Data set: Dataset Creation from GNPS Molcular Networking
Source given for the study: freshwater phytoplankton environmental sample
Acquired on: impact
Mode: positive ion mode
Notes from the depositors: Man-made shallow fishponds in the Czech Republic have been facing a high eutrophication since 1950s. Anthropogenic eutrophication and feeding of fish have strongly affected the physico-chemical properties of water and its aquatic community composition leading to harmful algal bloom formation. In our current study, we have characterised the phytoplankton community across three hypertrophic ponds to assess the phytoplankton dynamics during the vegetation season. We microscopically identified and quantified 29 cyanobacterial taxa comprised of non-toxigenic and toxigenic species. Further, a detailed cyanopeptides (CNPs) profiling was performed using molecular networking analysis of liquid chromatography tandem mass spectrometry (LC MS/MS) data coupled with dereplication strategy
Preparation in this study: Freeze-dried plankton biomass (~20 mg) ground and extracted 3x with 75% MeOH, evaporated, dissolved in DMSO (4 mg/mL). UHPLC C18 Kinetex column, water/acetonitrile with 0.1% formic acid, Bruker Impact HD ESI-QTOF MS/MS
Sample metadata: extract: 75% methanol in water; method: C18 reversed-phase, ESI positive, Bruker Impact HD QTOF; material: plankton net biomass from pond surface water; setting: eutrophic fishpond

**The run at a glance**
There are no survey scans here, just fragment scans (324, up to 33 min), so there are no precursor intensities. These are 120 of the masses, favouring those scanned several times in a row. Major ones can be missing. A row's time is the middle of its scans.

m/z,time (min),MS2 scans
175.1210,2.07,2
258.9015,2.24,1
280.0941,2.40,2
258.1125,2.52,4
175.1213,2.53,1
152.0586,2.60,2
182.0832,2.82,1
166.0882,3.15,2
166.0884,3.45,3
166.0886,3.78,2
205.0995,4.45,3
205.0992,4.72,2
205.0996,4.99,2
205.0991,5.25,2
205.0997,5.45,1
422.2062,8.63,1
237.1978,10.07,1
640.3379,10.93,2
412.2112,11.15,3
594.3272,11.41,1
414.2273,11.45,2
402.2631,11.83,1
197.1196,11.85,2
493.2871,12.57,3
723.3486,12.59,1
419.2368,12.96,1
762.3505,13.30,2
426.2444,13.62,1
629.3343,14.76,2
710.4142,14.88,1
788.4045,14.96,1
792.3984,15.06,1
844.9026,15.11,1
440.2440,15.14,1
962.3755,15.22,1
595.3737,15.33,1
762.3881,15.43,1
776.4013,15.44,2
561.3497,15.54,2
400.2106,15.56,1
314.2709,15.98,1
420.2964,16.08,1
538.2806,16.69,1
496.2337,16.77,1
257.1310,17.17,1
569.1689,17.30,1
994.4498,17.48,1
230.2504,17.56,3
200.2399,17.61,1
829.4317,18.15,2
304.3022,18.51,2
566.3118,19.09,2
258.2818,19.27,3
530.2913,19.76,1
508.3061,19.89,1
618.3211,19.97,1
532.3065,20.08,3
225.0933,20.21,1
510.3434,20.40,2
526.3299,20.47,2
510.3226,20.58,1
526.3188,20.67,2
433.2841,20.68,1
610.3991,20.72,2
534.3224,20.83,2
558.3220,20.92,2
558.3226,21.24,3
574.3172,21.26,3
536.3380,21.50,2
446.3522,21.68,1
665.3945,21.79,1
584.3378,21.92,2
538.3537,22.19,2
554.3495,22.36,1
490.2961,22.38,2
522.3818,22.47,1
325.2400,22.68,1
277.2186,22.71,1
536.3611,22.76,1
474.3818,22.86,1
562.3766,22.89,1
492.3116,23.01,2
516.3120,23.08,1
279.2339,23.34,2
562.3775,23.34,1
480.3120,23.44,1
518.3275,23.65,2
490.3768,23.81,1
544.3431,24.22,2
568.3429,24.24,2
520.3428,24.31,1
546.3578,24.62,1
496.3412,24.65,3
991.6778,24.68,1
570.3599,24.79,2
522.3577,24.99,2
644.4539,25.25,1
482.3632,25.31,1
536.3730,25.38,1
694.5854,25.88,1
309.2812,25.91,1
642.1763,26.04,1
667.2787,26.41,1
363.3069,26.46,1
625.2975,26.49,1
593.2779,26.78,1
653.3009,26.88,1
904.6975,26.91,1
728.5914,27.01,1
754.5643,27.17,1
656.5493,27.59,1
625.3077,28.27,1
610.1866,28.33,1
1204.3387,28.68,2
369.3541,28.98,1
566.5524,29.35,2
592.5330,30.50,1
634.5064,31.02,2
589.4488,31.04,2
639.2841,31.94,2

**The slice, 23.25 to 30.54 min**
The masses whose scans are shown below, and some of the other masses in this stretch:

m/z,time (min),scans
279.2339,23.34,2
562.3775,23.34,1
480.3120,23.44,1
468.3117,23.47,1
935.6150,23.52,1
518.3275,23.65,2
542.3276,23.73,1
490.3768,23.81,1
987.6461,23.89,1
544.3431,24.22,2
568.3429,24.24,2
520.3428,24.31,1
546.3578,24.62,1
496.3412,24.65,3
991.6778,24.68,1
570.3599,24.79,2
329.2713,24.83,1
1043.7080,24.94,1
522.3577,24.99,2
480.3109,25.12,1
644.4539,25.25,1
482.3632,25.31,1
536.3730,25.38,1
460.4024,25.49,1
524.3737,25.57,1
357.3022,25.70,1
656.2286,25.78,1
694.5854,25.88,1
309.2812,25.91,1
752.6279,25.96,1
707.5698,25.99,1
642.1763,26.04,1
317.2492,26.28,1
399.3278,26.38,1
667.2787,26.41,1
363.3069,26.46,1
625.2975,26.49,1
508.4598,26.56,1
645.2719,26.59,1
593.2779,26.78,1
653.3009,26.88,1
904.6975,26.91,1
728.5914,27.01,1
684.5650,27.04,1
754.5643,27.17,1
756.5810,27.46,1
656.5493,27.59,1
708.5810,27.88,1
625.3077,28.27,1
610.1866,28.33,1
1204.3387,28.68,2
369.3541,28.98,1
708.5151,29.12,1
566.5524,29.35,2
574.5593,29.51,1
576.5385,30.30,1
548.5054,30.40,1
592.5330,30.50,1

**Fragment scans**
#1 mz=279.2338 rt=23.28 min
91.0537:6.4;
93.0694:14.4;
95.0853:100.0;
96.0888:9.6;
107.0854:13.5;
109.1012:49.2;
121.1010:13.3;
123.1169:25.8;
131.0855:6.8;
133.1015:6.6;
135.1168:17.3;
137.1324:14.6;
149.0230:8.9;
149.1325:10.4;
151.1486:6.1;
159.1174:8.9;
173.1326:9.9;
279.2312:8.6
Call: C18H30O2, [M+H]+: FA 18:3 or an isomer (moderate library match).
Peak assignments: 91.0537: C7H7+ loss of C11H24O2 | 93.0694: C7H9+ loss of C11H22O2 | 95.0853: C7H11+ loss of C11H20O2 | 107.0854: C8H11+ loss of C10H20O2 | 109.1012: C8H13+ loss of C10H18O2 | 121.1010: C9H13+ loss of C9H18O2 | 123.1169: C9H15+ loss of C9H16O2 | 131.0855: C10H11+ | 133.1015: C10H13+ loss of C8H18O2 | 135.1168: C10H15+ loss of C8H16O2 | 137.1324: C10H17+ loss of C8H14O2 | 149.1325: C11H17+ loss of C7H14O2 | 151.1486: C11H19+ loss of C7H12O2 | 279.2312: C18H31O2+ precursor

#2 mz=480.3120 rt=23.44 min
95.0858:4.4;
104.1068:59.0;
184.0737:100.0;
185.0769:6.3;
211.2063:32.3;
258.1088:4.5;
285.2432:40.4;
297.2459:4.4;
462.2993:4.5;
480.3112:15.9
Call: Level 3: LPC 15:1 | C23H46NO7P | [M+H]+.
Peak assignments: 95.0858: C7H11+ | 104.1068: C5H14NO+ | 184.0737: C5H15NO4P+ | 211.2063: C14H27O+ | 285.2432: C17H33O3+ loss of C6H14NO4P | 462.2993: C23H45NO6P+ loss of H2O | 480.3112: C23H47NO7P+ precursor

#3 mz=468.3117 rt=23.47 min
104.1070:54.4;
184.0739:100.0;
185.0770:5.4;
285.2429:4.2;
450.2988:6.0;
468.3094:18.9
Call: lysophosphatidylcholine; LPC 14:0; C22H46NO7P; [M+H]+.
Peak assignments: 104.1070: C5H14NO+ | 184.0739: C5H15NO4P+ | 285.2429: C17H33O3+ loss of C5H14NO4P | 450.2988: C22H45NO6P+ loss of H2O | 468.3094: C22H47NO7P+ precursor

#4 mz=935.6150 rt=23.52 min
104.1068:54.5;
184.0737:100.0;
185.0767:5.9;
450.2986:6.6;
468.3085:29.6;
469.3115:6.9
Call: Appears at about the same time as scan 3, and together they fit one molecule, C22H46NO7P, as [M+H]+ there and [2M+H]+ here. That would make the ion C44H93N2O14P2+.
Peak assignments: 104.1068: C5H14NO+ | 184.0737: C5H15NO4P+ | 468.3085: C22H47NO7P+

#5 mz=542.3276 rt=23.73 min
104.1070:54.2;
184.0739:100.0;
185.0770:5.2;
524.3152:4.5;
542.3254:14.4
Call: Fragments are those of a lysophosphatidylcholine. Mass fits LPC 20:5, C28H48NO7P, as [M+H]+.
Peak assignments: 104.1070: C5H14NO+ | 184.0739: C5H15NO4P+ | 524.3152: C28H47NO6P+ loss of H2O | 542.3254: C28H49NO7P+ precursor

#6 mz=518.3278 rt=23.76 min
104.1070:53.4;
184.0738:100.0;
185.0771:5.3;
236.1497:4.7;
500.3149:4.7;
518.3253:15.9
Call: Level 3: LPC 18:3 | C26H48NO7P | [M+H]+.
Peak assignments: 104.1070: C5H14NO+ | 184.0738: C5H15NO4P+ | 500.3149: C26H47NO6P+ loss of H2O | 518.3253: C26H49NO7P+ precursor

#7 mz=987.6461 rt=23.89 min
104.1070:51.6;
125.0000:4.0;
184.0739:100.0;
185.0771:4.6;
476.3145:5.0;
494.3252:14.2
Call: Best ion formula, uncertain: C48H97N2O14P2+. (p = 0.88).
Peak assignments: 104.1070: C5H14NO+ | 125.0000: C2H6O4P+ | 184.0739: C5H15NO4P+

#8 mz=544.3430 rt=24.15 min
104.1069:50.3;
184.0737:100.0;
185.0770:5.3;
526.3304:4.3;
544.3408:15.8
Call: [M+H]+ of LPC 20:4, C28H50NO7P (rule-based lipid annotation).
Peak assignments: 104.1069: C5H14NO+ | 184.0737: C5H15NO4P+ | 526.3304: C28H49NO6P+ loss of H2O | 544.3408: C28H51NO7P+ precursor

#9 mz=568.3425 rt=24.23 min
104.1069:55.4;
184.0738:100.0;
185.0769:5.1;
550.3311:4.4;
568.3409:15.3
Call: Lipid: LPC 22:6 (C30H50NO7P, [M+H]+).
Peak assignments: 104.1069: C5H14NO+ | 184.0738: C5H15NO4P+ | 550.3311: C30H49NO6P+ loss of H2O | 568.3409: C30H51NO7P+ precursor

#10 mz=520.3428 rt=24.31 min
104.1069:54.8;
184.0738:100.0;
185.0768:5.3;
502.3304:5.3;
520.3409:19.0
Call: Fragments are those of a lysophosphatidylcholine. Mass fits LPC 18:2, C26H50NO7P, as [M+H]+. Double-bond position and branching are not determined.
Peak assignments: 104.1069: C5H14NO+ | 184.0738: C5H15NO4P+ | 502.3304: C26H49NO6P+ loss of H2O | 520.3409: C26H51NO7P+ precursor

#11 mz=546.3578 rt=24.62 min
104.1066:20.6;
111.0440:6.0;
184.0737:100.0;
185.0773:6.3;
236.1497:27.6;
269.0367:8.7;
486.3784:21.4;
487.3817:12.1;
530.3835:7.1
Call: Level 3: LPC 20:3 | C28H52NO7P | [M+H]+.
Peak assignments: 104.1066: C5H14NO+ | 111.0440: C6H7O2+ | 184.0737: C5H15NO4P+

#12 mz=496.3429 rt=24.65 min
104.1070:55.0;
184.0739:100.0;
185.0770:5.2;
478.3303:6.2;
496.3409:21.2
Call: [M+H]+ of LPC 16:0, C24H50NO7P (rule-based lipid annotation).
Peak assignments: 104.1070: C5H14NO+ | 184.0739: C5H15NO4P+ | 478.3303: C24H49NO6P+ loss of H2O | 496.3409: C24H51NO7P+ precursor

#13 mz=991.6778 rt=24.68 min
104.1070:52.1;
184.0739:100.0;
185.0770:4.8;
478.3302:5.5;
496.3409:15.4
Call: Appears at about the same time as scan 12, and together they fit one molecule, C24H50NO7P, as [M+H]+ there and [2M+H]+ here. That would make the ion C48H101N2O14P2+.
Peak assignments: 104.1070: C5H14NO+ | 184.0739: C5H15NO4P+

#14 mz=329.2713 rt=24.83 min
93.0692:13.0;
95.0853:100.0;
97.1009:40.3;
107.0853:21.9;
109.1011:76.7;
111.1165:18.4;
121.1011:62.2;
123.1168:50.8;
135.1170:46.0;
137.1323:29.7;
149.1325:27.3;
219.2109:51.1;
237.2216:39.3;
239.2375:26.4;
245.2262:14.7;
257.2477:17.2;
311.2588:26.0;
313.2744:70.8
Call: Likely formula C19H36O4 ([M+H]+, ion C19H37O4+). (p = 0.91).
Peak assignments: 93.0692: C7H9+ | 95.0853: C7H11+ | 97.1009: C7H13+ | 107.0853: C8H11+ | 109.1011: C8H13+ | 111.1165: C8H15+ | 121.1011: C9H13+ | 123.1168: C9H15+ | 135.1170: C10H15+ | 137.1323: C10H17+ loss of C9H20O4 | 149.1325: C11H17+ | 219.2109: C16H27+ | 237.2216: C16H29O+ loss of C3H8O3 | 239.2375: C16H31O+ loss of C3H6O3 | 245.2262: C18H29+ | 257.2477: C16H33O2+ loss of C3H4O2 | 311.2588: C19H35O3+ loss of H2O

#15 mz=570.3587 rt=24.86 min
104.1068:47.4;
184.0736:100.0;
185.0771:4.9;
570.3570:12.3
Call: lysophosphatidylcholine; LPC 22:5; C30H52NO7P; [M+H]+.
Peak assignments: 104.1068: C5H14NO+ | 184.0736: C5H15NO4P+ | 570.3570: C30H53NO7P+ precursor

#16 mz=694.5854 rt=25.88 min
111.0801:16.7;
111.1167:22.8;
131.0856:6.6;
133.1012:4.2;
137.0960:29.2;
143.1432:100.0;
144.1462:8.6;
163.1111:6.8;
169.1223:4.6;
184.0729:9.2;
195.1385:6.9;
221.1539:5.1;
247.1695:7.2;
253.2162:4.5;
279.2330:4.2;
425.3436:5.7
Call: By mass alone: 143.1432 C9H19O+, 137.0960 C9H13O+, 131.0856 C10H11+, 111.1167 C8H15+. Tentative formulas, best first: C38H80NO9+ 0.34.

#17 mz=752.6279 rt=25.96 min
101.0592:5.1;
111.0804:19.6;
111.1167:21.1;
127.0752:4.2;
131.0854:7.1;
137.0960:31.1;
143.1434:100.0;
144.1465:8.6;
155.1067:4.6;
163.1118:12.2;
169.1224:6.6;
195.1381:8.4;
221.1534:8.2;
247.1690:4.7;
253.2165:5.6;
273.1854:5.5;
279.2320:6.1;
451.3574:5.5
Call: By mass alone: 169.1224 C10H17O2+, 163.1118 C11H15O+, 143.1434 C9H19O+, 137.0960 C9H13O+, 131.0854 C10H11+, 111.1167 C8H15+, 111.0804 C7H11O+. Tentative formulas, best first: C41H86NO10+ 0.13.

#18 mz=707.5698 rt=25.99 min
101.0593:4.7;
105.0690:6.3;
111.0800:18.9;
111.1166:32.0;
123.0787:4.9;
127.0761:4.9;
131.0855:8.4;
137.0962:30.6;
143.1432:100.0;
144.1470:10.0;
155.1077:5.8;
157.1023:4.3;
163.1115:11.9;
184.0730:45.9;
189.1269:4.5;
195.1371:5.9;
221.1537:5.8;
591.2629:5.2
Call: By mass alone: 143.1432 C9H19O+, 137.0962 C9H13O+, 131.0855 C10H11+, 111.1166 C8H15+.

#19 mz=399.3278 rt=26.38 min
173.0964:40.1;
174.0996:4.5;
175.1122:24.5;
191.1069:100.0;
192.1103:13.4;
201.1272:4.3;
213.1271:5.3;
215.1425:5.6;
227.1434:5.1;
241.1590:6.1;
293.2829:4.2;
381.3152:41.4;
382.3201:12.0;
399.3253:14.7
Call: Likely formula C27H42O2 ([M+H]+, ion C27H43O2+). (p = 0.88). Likely class: Steroids and steroid derivatives.
Peak assignments: 173.0964: C12H13O+ | 175.1122: C12H15O+ | 191.1069: C12H15O2+ | 201.1272: C14H17O+ loss of C13H26O | 213.1271: C15H17O+ loss of C12H26O | 215.1425: C15H19O+ loss of C12H24O | 227.1434: C16H19O+ loss of C11H24O | 241.1590: C17H21O+ loss of C10H22O | 293.2829: C20H37O+ loss of C7H6O | 381.3152: C27H41O+ loss of H2O | 399.3253: C27H43O2+ precursor
Ranked candidates for C27H42O2 [M+H]+: CC(C)CCCC(C)C1CCC2C3=C(CCC21C)C1(C)CCC(O)CC1=CC3=O (0.44) | CC1=C(C=CC2=CCCC3(C)C2CCC3C(C)CCCC(C)C)CC(O)CC1=O (0.06) | something else (0.50)

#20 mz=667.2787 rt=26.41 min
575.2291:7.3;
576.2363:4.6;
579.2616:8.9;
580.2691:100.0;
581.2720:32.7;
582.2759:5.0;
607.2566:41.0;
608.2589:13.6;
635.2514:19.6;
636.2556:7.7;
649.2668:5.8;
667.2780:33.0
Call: Likely formula C37H38N4O8 ([M+H]+, ion C37H39N4O8+). A better scan would help confirm this. (p = 0.84).
Peak assignments: 575.2291: C34H31N4O5+ loss of C3H8O3 | 579.2616: C34H35N4O5+ loss of C3H4O3 | 580.2691: C36H38NO6+ loss of CHN3O2 | 607.2566: C35H35N4O6+ loss of C2H4O2 | 635.2514: C36H35N4O7+ loss of CH4O | 649.2668: C37H37N4O7+ loss of H2O | 667.2780: C37H39N4O8+ precursor

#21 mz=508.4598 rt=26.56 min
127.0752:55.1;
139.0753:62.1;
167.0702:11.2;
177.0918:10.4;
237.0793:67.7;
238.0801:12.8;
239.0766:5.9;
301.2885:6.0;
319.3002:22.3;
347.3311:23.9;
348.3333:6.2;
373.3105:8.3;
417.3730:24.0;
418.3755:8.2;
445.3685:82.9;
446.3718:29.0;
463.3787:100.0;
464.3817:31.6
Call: By mass alone: 127.0752 C7H11O2+.

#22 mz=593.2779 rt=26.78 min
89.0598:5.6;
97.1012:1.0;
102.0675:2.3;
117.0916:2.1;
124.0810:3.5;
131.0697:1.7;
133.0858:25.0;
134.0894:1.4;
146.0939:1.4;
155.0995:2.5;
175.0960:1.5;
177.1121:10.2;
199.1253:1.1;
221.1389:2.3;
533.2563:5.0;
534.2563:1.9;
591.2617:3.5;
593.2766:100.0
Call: By mass alone: 133.0858 C6H13O3+, 117.0916 C6H13O2+, 89.0598 C4H9O2+.

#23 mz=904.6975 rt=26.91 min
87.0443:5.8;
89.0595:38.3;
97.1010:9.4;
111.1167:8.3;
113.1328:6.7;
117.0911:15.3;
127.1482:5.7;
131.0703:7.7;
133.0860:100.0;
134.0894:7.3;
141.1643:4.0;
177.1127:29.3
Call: [M+NH4]+ of C46H94O15; a weak lead is CCCCCCCCCCCCCCCCCCOCCOCCOCCOCCOCCOCCOCCOCCOCCOCCOCCOCCOCCOCCO or something close to it. (p = 0.57).
Peak assignments: 87.0443: C4H7O2+ | 89.0595: C4H9O2+ | 97.1010: C7H13+ | 111.1167: C8H15+ | 113.1328: C8H17+ | 117.0911: C6H13O2+ | 127.1482: C9H19+ | 131.0703: C6H11O3+ | 133.0860: C6H13O3+ | 141.1643: C10H21+ | 177.1127: C8H17O4+

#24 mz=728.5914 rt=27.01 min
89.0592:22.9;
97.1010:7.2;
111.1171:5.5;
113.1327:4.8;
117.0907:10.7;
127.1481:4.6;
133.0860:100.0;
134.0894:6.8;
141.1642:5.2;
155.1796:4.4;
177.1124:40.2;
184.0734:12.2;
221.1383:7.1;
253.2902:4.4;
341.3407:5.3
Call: [M+NH4]+ of C38H78O11; a weak lead is CCCCCCCCCCCCCCCCCCOCCOCCOCCOCCOCCOCCOCCOCCOCCOCCO or something close to it. (p = 0.59).
Peak assignments: 97.1010: C7H13+ | 111.1171: C8H15+ | 113.1327: C8H17+ | 117.0907: C6H13O2+ | 127.1481: C9H19+ | 141.1642: C10H21+ | 155.1796: C11H23+ | 253.2902: C18H37+ | 341.3407: C22H45O2+

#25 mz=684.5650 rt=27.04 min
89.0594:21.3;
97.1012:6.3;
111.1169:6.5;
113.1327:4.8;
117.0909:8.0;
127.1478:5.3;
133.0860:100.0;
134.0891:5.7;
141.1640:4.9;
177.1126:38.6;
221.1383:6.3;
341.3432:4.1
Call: [M+NH4]+ of C36H74O10; a weak lead is CCCCCCCCCCCCCCCCCCOCCOCCOCCOCCOCCOCCOCCOCCOCCO or something close to it. (p = 0.58). Likely class: Organooxygen compounds.
Peak assignments: 97.1012: C7H13+ | 111.1169: C8H15+ | 113.1327: C8H17+ | 117.0909: C6H13O2+ | 127.1478: C9H19+ | 141.1640: C10H21+

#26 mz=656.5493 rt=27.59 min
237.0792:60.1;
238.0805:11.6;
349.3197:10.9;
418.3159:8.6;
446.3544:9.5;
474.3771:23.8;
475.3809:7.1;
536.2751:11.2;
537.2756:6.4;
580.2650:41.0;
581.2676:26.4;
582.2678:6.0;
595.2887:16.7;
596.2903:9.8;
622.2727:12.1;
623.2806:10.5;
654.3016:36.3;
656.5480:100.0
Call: Ion formula C38H74NO7+; adduct and structure open. A better scan would help confirm this.

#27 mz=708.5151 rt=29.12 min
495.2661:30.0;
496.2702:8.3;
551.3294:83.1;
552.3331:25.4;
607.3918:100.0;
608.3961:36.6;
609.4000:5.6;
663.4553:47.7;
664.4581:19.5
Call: Tentative formulas, best first: C46H66N3O3+ 0.17.

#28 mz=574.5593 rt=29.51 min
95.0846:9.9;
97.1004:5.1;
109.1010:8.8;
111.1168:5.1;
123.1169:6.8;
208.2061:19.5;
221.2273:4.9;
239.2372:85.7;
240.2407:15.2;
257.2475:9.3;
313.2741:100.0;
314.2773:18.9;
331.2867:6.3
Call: Ion formula C38H72NO2+; adduct and structure open. A better scan would help confirm this.

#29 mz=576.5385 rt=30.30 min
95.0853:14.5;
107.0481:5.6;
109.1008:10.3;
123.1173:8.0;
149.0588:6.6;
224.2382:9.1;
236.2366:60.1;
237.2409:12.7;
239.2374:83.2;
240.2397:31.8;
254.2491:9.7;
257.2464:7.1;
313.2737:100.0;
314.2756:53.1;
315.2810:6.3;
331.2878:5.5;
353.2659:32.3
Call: A weak lead: Cer 37:3;O2, C37H69NO3, [M+H]+. (p = 0.61).
Peak assignments: 95.0853: C7H11+ | 109.1008: C8H13+ | 123.1173: C9H15+ | 149.0588: C9H9O2+ | 224.2382: C15H30N+ | 236.2366: C16H30N+ | 239.2374: C16H31O+ | 313.2737: C19H37O3+

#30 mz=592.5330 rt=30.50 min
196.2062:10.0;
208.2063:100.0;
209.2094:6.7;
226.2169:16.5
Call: Best ion formula, uncertain: C37H70NO4+. (p = 0.72).
Peak assignments: 196.2062: C13H26N+ | 208.2063: C14H26N+ | 226.2169: C14H28NO+

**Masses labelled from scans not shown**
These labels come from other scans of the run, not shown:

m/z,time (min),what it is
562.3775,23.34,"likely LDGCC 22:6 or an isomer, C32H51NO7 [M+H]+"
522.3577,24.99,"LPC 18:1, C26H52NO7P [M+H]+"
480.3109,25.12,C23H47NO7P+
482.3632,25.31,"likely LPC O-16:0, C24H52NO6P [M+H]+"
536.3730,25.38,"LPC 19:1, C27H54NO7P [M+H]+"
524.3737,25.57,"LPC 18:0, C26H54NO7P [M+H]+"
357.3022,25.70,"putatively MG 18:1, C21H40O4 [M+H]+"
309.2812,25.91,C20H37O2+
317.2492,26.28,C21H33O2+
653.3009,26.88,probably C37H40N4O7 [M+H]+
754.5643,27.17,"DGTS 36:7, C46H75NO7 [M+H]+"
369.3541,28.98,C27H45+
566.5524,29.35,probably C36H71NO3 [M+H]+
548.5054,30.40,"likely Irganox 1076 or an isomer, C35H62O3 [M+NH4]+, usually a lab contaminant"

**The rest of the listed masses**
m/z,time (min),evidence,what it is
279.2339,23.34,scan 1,"tentatively FA 18:3 or an isomer, C18H30O2 [M+H]+"
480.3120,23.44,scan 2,"LPC 15:1, C23H46NO7P [M+H]+"
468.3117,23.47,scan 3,"LPC 14:0, C22H46NO7P [M+H]+"
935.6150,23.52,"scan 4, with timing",probably [2M+H]+ of the molecule that gives 468.3117 (LPC 14:0)
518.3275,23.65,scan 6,"LPC 18:3, C26H48NO7P [M+H]+"
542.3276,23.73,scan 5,"LPC 20:5, C28H48NO7P [M+H]+"
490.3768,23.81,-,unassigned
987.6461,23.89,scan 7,tentatively C48H97N2O14P2+
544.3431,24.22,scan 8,"LPC 20:4, C28H50NO7P [M+H]+"
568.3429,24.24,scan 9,"LPC 22:6, C30H50NO7P [M+H]+"
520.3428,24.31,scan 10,"LPC 18:2, C26H50NO7P [M+H]+"
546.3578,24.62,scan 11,"LPC 20:3, C28H52NO7P [M+H]+"
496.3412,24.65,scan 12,"LPC 16:0, C24H50NO7P [M+H]+"
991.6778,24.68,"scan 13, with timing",probably [2M+H]+ of the molecule that gives 496.3412 (LPC 16:0)
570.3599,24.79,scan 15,"LPC 22:5, C30H52NO7P [M+H]+"
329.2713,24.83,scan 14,probably C19H36O4 [M+H]+
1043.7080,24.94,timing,probably [2M+H]+ of the molecule that gives 522.3577 (LPC 18:1)
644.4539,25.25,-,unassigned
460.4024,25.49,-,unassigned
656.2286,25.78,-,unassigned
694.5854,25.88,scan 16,unassigned
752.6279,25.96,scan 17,unassigned
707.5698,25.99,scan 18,unassigned
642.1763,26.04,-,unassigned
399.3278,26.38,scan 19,probably C27H42O2 [M+H]+
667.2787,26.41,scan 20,probably C37H38N4O8 [M+H]+
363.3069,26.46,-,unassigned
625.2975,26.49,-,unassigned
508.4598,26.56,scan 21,unassigned
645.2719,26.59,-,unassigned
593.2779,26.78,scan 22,unassigned
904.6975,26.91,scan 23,"tentatively CCCCCCCCCCCCCCCCCCOCCOCCOCCOCCOCCOCCOCCOCCOCCOCCOCCOCCOCCOCCO or an isomer, C46H94O15 [M+NH4]+, usually a lab contaminant"
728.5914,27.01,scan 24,"tentatively CCCCCCCCCCCCCCCCCCOCCOCCOCCOCCOCCOCCOCCOCCOCCOCCO or an isomer, C38H78O11 [M+NH4]+, usually a lab contaminant"
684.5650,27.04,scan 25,"tentatively CCCCCCCCCCCCCCCCCCOCCOCCOCCOCCOCCOCCOCCOCCOCCO or an isomer, C36H74O10 [M+NH4]+, usually a lab contaminant"
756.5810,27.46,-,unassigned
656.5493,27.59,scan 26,probably C38H74NO7+
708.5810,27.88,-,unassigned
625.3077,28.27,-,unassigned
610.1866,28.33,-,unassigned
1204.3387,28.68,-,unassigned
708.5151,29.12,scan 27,unassigned
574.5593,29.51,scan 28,probably C38H72NO2+
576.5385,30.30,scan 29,"tentatively Cer 37:3;O2, C37H69NO3 [M+H]+"
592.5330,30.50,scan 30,tentatively C37H70NO4+

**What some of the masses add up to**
- At 23.47 min, 2 masses probably come from one molecule, LPC 14:0 (C22H46NO7P): 468.3117 [M+H]+ and 935.6150 [2M+H]+.
- At 24.65 min, 2 masses probably come from one molecule, LPC 16:0 (C24H50NO7P): 496.3412 [M+H]+ and 991.6778 [2M+H]+.
- At 24.99 min, 2 masses probably come from one molecule, LPC 18:1 (C26H52NO7P): 522.3577 [M+H]+ and 1043.7080 [2M+H]+.